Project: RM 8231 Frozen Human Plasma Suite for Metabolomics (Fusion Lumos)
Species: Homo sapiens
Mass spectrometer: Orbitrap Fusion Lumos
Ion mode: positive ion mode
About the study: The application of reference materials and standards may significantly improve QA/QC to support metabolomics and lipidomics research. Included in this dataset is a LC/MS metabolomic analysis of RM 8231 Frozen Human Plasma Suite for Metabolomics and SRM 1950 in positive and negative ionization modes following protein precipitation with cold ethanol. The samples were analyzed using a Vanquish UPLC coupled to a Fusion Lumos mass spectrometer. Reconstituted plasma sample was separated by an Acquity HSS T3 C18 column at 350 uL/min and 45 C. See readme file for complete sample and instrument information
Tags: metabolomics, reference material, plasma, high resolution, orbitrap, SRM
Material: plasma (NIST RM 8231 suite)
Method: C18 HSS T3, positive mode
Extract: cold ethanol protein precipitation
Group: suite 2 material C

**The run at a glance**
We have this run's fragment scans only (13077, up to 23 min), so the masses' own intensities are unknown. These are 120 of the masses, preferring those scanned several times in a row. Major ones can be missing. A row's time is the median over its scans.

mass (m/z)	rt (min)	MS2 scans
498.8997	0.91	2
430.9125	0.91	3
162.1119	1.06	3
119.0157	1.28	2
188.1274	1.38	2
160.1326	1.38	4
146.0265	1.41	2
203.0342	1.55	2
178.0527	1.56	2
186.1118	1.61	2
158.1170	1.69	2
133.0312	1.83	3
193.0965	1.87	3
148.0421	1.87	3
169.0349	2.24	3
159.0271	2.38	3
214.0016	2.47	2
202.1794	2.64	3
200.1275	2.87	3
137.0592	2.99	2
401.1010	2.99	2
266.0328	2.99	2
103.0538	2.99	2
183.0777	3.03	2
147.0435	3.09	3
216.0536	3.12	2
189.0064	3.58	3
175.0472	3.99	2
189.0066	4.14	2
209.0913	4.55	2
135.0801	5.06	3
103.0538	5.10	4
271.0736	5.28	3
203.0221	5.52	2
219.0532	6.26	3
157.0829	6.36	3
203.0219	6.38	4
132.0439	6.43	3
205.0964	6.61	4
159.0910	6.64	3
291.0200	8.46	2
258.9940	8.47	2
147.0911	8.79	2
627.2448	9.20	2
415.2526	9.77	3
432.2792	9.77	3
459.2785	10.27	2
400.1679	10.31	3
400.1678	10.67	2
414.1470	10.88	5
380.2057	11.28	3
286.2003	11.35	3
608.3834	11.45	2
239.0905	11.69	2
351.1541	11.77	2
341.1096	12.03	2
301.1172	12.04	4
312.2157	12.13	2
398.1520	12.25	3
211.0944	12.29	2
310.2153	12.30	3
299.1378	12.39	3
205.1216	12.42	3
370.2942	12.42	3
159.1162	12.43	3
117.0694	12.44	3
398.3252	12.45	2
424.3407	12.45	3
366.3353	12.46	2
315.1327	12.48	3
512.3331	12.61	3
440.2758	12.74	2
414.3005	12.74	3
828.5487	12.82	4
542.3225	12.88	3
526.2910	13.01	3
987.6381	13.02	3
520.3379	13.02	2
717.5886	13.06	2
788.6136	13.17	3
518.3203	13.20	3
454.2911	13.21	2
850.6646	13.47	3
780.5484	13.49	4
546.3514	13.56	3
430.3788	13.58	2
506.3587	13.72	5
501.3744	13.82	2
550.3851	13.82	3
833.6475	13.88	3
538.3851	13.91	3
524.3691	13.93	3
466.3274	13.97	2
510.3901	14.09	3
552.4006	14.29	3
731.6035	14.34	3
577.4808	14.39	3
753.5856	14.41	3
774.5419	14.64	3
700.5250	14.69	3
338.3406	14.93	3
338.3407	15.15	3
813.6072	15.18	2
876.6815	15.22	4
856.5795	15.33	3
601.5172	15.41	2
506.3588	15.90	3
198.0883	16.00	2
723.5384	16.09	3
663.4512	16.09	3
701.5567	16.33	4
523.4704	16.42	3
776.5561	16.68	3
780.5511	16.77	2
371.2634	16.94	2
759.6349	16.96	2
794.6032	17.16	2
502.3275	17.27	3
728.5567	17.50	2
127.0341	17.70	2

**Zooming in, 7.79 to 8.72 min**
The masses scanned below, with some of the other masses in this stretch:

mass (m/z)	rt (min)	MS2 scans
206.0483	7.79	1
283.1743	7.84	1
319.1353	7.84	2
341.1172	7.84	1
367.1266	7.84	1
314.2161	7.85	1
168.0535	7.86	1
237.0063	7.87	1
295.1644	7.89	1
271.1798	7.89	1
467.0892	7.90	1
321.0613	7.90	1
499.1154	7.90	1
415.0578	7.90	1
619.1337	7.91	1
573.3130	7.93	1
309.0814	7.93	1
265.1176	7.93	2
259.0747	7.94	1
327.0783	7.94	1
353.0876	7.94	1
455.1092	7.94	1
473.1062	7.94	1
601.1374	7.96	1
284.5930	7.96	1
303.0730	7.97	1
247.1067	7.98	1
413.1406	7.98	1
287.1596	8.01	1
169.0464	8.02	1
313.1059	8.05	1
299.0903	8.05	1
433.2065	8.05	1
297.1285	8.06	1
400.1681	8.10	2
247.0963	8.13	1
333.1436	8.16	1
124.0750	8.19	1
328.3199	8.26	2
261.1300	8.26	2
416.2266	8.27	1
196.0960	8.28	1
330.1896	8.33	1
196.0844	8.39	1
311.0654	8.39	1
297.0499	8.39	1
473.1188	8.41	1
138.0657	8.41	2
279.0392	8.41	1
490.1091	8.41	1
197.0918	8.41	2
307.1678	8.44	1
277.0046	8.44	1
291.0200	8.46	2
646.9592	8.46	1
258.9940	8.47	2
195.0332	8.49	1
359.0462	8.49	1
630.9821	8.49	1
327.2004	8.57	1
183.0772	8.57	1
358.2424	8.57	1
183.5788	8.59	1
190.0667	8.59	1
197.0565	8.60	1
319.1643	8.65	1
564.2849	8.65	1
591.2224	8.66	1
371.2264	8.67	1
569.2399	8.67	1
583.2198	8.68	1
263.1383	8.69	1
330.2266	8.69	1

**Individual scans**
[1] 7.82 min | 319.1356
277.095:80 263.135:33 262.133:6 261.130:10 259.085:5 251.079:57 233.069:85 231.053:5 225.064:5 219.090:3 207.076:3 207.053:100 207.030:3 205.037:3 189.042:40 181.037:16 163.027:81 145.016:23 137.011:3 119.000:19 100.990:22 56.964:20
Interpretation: Composition C12H24NaO8+; not identified further. Another ion of the same compound would help confirm this. Some main peaks are unassigned, so the spectrum may be mixed.

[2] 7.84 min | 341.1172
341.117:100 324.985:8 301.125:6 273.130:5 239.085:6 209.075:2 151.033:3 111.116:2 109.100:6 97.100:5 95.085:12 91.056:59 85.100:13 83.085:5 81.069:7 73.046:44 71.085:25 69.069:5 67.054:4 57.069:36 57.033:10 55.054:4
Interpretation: By mass alone: 109.100 C8H13+, 97.100 C7H13+, 95.085 C7H11+, 85.100 C6H13+, 83.085 C6H11+, 81.069 C6H9+, 71.085 C5H11+, 69.069 C5H9+, 67.054 C5H7+, 57.069 C4H9+, 57.033 C3H5O+, 55.054 C4H7+.

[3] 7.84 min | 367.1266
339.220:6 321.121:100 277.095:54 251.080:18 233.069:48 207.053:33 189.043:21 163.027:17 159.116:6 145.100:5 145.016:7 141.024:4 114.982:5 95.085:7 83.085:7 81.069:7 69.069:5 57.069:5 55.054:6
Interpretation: Neutral losses: CH2O2 to 321.121. By mass alone: 159.116 C12H15+, 145.100 C11H13+, 95.085 C7H11+, 83.085 C6H11+, 81.069 C6H9+, 69.069 C5H9+, 57.069 C4H9+, 55.054 C4H7+. Formula candidates: C12H23N4O7S+, score 0.18; C16H25NaO6P+, score 0.10.

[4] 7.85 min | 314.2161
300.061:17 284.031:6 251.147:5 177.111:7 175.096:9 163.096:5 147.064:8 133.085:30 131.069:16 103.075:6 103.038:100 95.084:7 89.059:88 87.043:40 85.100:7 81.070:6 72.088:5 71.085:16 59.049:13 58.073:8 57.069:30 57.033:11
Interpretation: Ion formula probably C13H32NO7+.
Annotated peaks: m/z 251.147 C11H23O6+; m/z 163.096 C7H15O4+; m/z 147.064 C6H11O4+; m/z 133.085 C6H13O3+; m/z 131.069 C6H11O3+; m/z 103.075 C5H11O2+; m/z 103.038 C4H7O3+; m/z 95.084 C7H11+; m/z 89.059 C4H9O2+; m/z 87.043 C4H7O2+; m/z 85.100 C6H13+; m/z 81.070 C6H9+; m/z 71.085 C5H11+; m/z 59.049 C3H7O+; m/z 57.069 C4H9+; m/z 57.033 C3H5O+

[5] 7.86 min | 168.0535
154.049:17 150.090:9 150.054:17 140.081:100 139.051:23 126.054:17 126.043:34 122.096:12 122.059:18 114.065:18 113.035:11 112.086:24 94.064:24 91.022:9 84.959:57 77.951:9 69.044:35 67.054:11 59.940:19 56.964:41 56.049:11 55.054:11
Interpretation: Neutral losses: C2H2O to 126.043. By mass alone: 154.049 C7H8NO3+, 126.054 C6H8NO2+, 122.059 C7H8NO+, 94.064 C6H8N+, 56.049 C3H6N+.

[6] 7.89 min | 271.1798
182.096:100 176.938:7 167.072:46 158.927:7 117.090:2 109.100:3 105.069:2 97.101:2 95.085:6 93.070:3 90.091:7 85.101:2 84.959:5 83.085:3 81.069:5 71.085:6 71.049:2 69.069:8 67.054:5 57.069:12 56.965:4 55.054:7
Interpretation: Tentatively Doxylamine, CN(C)CCOC(C)(c1ccccc1)c1ccccn1 (C17H22N2O, [M+H]+). Likely class: Benzene and substituted derivatives.
Chance of each structure for C17H22N2O [M+H]+: Doxylamine, CN(C)CCOC(C)(c1ccccc1)c1ccccn1 (0.68); not listed (0.32)
Annotated peaks: m/z 182.096 C13H12N+ (C4H11NO lost); m/z 167.072 C12H9N+•; m/z 95.085 C7H11+ (C10H12N2O lost); m/z 90.091 C4H12NO+ (C13H11N lost); m/z 81.069 C6H9+ (C11H14N2O lost); m/z 71.085 C5H11+; m/z 69.069 C5H9+; m/z 67.054 C5H7+; m/z 57.069 C4H9+; m/z 55.054 C4H7+

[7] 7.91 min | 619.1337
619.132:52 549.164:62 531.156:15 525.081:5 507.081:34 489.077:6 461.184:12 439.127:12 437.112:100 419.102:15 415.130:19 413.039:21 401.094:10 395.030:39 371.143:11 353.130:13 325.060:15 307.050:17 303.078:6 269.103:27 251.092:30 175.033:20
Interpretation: Formula candidates: C26H32KN2O11S+, score 0.15.

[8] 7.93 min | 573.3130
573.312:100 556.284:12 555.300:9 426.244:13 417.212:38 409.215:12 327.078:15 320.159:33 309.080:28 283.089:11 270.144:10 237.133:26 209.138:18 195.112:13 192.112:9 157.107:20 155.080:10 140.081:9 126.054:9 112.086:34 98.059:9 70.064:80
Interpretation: [M+H]+ of C27H40N8O6; a weak lead is NC(N)=NCCCC(N)C(=O)N1CCCC1C(=O)N1CCCC1C(=O)NCC(=O)NC(Cc1ccccc1)C(=O)O or something close to it.
Annotated peaks: m/z 573.312 C27H41N8O6+ precursor; m/z 556.284 C27H38N7O6+ (NH3 lost); m/z 555.300 C27H39N8O5+ (H2O lost); m/z 409.215 C18H29N6O5+ (C9H12N2O lost); m/z 309.080 C10H11N7O5+•; m/z 237.133 C11H17N4O2+; m/z 209.138 C10H17N4O+; m/z 195.112 C10H15N2O2+; m/z 192.112 C10H14N3O+; m/z 157.107 C6H13N4O+; m/z 155.080 C7H11N2O2+; m/z 140.081 C6H10N3O+; m/z 126.054 C6H8NO2+; m/z 112.086 C5H10N3+; m/z 98.059 C5H8NO+; m/z 70.064 C4H8N+

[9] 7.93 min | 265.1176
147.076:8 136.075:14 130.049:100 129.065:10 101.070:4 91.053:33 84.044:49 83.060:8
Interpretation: Neutral formula C13H16N2O4 ([M+H]+); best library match Phenylacetylglutamine, SMILES C(C(=O)NC(CCC(N)=O)C(=O)O)c1ccccc1. (Carboxylic acids and derivatives).
Annotated peaks: m/z 147.076 C5H11N2O3+ (piece *NC(CCC(N)=O)C(=O)O); m/z 136.075 C8H10NO+ (piece *NC(=O)Cc1ccccc1); m/z 130.049 C5H8NO3+ (piece *C(CCC(N)=O)C(=O)O); m/z 129.065 C5H9N2O2+ (C8H8O2 lost); m/z 101.070 C4H9N2O+ (C9H8O3 lost); m/z 91.053 C7H7+ benzyl/tropylium; m/z 84.044 C4H6NO+ (C9H11NO3 lost); m/z 83.060 C4H7N2+ (C9H10O4 lost)

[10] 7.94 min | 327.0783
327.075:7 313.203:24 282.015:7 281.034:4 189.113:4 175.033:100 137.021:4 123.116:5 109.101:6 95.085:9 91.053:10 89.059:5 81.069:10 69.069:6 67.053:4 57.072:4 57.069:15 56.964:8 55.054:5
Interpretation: Ion formula probably C25H11O+. May be an in-source fragment. Some main peaks are unassigned, so the spectrum may be mixed.

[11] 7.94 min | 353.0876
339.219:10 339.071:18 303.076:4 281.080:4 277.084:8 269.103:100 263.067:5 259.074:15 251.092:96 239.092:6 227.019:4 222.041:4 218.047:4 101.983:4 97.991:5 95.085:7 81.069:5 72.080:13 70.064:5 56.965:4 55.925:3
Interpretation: By mass alone: 95.085 C7H11+, 72.080 C4H10N+, 70.064 C4H8N+.

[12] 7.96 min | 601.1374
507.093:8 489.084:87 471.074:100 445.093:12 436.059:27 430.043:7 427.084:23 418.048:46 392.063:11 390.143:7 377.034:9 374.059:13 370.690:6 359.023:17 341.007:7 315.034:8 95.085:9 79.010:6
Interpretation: By mass alone: 95.085 C7H11+. Formula candidates: C19H30N4O16P+, score 0.19.

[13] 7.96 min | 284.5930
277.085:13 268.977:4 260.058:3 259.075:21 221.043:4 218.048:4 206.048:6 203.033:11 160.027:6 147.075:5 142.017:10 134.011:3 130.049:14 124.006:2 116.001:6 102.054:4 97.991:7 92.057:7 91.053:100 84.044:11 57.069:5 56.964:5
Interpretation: By mass alone: 84.044 C4H6NO+.

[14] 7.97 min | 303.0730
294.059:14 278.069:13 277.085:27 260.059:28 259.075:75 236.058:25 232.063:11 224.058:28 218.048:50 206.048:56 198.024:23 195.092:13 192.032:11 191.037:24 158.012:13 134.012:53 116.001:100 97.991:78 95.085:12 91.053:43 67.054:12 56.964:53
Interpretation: Elutes with scan 9, and together they fit one molecule, C13H16N2O4, as [M+H]+ there and [M+K]+ here. That would make the ion C13H16KN2O4+.

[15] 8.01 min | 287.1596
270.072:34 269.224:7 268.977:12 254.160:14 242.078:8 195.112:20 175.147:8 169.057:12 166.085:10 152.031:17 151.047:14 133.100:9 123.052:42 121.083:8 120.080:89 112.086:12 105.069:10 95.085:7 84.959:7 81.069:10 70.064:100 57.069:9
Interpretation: By mass alone: 133.100 C10H13+, 120.080 C8H10N+, 112.086 C5H10N3+, 105.069 C8H9+, 95.085 C7H11+, 81.069 C6H9+, 70.064 C4H8N+, 57.069 C4H9+. Formula candidates: C13H23N2O5+, score 0.11.

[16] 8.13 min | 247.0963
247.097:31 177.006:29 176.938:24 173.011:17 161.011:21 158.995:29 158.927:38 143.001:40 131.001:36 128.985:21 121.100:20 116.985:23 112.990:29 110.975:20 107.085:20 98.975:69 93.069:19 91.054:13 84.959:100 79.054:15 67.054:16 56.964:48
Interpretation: By mass alone: 121.100 C9H13+, 107.085 C8H11+, 93.069 C7H9+, 91.054 C7H7+, 79.054 C6H7+, 67.054 C5H7+.

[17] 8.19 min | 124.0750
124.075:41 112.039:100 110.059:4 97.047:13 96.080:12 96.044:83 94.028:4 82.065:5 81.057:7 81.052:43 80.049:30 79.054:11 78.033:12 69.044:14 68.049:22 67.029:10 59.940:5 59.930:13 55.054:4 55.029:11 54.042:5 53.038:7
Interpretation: C7H10NO+; most likely C7H9NO as [M+H]+. No structure assigned.

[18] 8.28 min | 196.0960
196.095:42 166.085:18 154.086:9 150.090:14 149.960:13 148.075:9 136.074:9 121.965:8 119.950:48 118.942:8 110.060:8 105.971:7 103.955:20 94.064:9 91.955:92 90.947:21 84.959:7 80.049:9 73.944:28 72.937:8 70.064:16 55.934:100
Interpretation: Composition C10H14NO3+; not identified further. Another ion of the same compound would help confirm this. Some main peaks are unassigned, so the spectrum may be mixed.

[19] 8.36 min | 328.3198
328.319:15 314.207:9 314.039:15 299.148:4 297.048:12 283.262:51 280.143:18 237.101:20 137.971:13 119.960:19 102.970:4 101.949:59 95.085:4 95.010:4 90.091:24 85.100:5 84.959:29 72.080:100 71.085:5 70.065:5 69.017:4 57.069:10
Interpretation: C20H42NO2+; most likely C20H41NO2 as [M+H]+. No structure assigned.

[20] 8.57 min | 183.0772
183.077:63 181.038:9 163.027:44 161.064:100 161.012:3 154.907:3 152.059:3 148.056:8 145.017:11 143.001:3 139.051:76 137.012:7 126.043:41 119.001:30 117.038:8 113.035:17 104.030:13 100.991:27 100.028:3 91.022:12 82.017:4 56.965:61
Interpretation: Composition C11H12NaO+; not identified further. Another ion of the same compound would help confirm this. Some main peaks are unassigned, so the spectrum may be mixed.

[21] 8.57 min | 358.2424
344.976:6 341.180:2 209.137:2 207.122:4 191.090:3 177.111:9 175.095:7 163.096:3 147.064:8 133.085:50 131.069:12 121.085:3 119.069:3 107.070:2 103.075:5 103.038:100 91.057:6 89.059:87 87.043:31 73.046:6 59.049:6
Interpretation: Ion formula probably C15H36NO8+.
Annotated peaks: m/z 177.111 C8H17O4+; m/z 175.095 C8H15O4+; m/z 147.064 C6H11O4+; m/z 133.085 C6H13O3+; m/z 131.069 C6H11O3+; m/z 103.075 C5H11O2+; m/z 103.038 C4H7O3+; m/z 89.059 C4H9O2+; m/z 87.043 C4H7O2+; m/z 59.049 C3H7O+

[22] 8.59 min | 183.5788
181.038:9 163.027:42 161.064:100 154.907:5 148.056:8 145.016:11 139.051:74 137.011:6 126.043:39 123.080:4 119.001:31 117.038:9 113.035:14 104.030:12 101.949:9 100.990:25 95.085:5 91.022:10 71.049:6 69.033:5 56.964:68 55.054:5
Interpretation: Unassigned.

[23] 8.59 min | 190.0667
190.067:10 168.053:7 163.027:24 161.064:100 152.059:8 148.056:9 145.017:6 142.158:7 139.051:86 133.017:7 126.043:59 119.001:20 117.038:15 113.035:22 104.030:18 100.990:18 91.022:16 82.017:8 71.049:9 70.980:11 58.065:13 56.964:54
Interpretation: By mass alone: 58.065 C3H8N+.

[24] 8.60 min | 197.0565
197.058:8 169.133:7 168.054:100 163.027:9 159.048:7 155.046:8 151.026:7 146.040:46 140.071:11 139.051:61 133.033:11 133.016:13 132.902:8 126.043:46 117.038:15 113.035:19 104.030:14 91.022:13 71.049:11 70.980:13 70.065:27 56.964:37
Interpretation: By mass alone: 71.049 C4H7O+, 70.065 C4H8N+.

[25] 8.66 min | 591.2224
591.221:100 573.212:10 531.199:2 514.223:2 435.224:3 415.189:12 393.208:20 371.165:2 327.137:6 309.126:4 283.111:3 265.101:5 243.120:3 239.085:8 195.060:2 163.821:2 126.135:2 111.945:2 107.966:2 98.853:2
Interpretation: Neutral losses: C2H4O2 to 531.199, C6H8O6 to 415.189. Formula candidates: C29H36N4NaO6S+, score 0.15.

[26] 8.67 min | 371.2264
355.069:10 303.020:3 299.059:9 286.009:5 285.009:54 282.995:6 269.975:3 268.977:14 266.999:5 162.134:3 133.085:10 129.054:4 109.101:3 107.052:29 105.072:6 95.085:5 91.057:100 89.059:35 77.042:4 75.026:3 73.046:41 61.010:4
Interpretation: Likely siloxane background ion.

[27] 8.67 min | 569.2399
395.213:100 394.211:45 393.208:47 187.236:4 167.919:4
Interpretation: Composition C22H42NaO15+; not identified further. Another ion of the same compound would help confirm this.

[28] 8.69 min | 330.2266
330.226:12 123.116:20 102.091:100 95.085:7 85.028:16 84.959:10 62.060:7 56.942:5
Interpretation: C17H32NO5+; most likely C17H31NO5 as [M+H]+. No structure assigned. Likely class: Fatty Acyls.
Chance of each structure for C17H31NO5 [M+H]+: CCOC(=O)CCC(=O)OC1CC(C)(C)N(CCO)C(C)(C)C1 (in silico) (0.20); CCOC(=O)CCC(=O)OC(C)N1C(C)(C)CC(O)CC1(C)C (0.03); not listed (0.77)
Annotated peaks: m/z 330.226 C17H32NO5+ precursor; m/z 123.116 C9H15+; m/z 102.091 C5H12NO+; m/z 95.085 C7H11+; m/z 85.028 C4H5O2+; m/z 62.060 C2H8NO+

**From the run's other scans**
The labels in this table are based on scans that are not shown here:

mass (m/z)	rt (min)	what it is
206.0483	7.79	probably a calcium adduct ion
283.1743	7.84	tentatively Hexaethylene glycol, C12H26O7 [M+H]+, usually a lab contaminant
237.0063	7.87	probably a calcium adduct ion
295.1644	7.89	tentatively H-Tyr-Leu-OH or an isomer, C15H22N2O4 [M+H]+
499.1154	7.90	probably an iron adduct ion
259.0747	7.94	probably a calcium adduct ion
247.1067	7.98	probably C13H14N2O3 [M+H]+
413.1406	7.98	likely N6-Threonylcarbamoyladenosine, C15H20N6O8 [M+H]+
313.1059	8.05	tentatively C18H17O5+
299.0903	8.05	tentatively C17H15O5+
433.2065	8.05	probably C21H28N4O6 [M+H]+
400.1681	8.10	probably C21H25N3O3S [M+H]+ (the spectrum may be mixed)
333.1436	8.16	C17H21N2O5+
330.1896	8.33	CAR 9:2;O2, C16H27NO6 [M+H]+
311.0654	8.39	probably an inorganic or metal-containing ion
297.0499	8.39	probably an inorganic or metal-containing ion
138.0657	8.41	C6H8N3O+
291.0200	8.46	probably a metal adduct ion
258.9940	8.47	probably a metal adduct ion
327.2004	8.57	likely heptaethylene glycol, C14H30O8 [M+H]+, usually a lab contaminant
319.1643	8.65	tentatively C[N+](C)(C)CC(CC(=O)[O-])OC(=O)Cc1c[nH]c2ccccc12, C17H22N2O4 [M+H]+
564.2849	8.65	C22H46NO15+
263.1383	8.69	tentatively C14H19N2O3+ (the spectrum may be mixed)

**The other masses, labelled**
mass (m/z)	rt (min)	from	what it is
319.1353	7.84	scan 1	probably C12H24NaO8+ (the spectrum may be mixed)
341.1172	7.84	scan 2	unassigned
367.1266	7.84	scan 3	unassigned
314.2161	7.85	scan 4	tentatively C13H32NO7+
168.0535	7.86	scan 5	unassigned
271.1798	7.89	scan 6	tentatively Doxylamine, C17H22N2O [M+H]+
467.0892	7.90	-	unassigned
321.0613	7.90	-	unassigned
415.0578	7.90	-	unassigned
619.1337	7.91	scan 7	unassigned
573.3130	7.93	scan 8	tentatively NC(N)=NCCCC(N)C(=O)N1CCCC1C(=O)N1CCCC1C(=O)NCC(=O)NC(Cc1ccccc1)C(=O)O or an isomer, C27H40N8O6 [M+H]+
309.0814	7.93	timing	probably [M+2Na-H]+ of the molecule that gives 265.1176 (putatively Phenylacetylglutamine)
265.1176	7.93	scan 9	putatively Phenylacetylglutamine, C13H16N2O4 [M+H]+
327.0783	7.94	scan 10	tentatively C25H11O+ (the spectrum may be mixed)
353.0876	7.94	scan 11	unassigned
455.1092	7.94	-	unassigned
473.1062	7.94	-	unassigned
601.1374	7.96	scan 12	unassigned
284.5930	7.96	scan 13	unassigned
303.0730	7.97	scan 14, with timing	probably [M+K]+ of the molecule that gives 265.1176 (putatively Phenylacetylglutamine)
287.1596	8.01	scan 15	unassigned
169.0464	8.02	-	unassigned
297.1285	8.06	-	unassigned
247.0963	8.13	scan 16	unassigned
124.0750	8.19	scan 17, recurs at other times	probably C7H9NO [M+H]+ (perhaps background, or a peak's tail)
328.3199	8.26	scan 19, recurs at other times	probably C20H41NO2 [M+H]+ (perhaps background, or a peak's tail)
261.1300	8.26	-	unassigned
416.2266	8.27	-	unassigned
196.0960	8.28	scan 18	probably C10H14NO3+ (the spectrum may be mixed)
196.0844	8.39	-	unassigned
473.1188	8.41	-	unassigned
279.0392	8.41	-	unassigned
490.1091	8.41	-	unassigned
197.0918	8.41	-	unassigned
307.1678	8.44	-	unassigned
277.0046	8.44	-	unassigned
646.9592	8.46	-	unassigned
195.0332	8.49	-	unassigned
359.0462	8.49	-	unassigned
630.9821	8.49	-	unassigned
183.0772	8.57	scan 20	probably C11H12NaO+ (the spectrum may be mixed)
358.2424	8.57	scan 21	tentatively C15H36NO8+
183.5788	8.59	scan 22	unassigned
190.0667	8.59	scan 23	unassigned
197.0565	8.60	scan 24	unassigned
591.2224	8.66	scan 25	unassigned
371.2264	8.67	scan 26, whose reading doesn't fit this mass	likely an ethoxylated polymer, in a series 44.026 Da apart in neutral mass
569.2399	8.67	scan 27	probably C22H42NaO15+
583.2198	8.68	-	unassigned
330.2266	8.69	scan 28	probably C17H31NO5 [M+H]+

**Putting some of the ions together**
- At 7.93 min, 3 masses probably come from one molecule, putatively Phenylacetylglutamine (C13H16N2O4): 265.1176 [M+H]+, 303.0730 [M+K]+ and 309.0814 [M+2Na-H]+.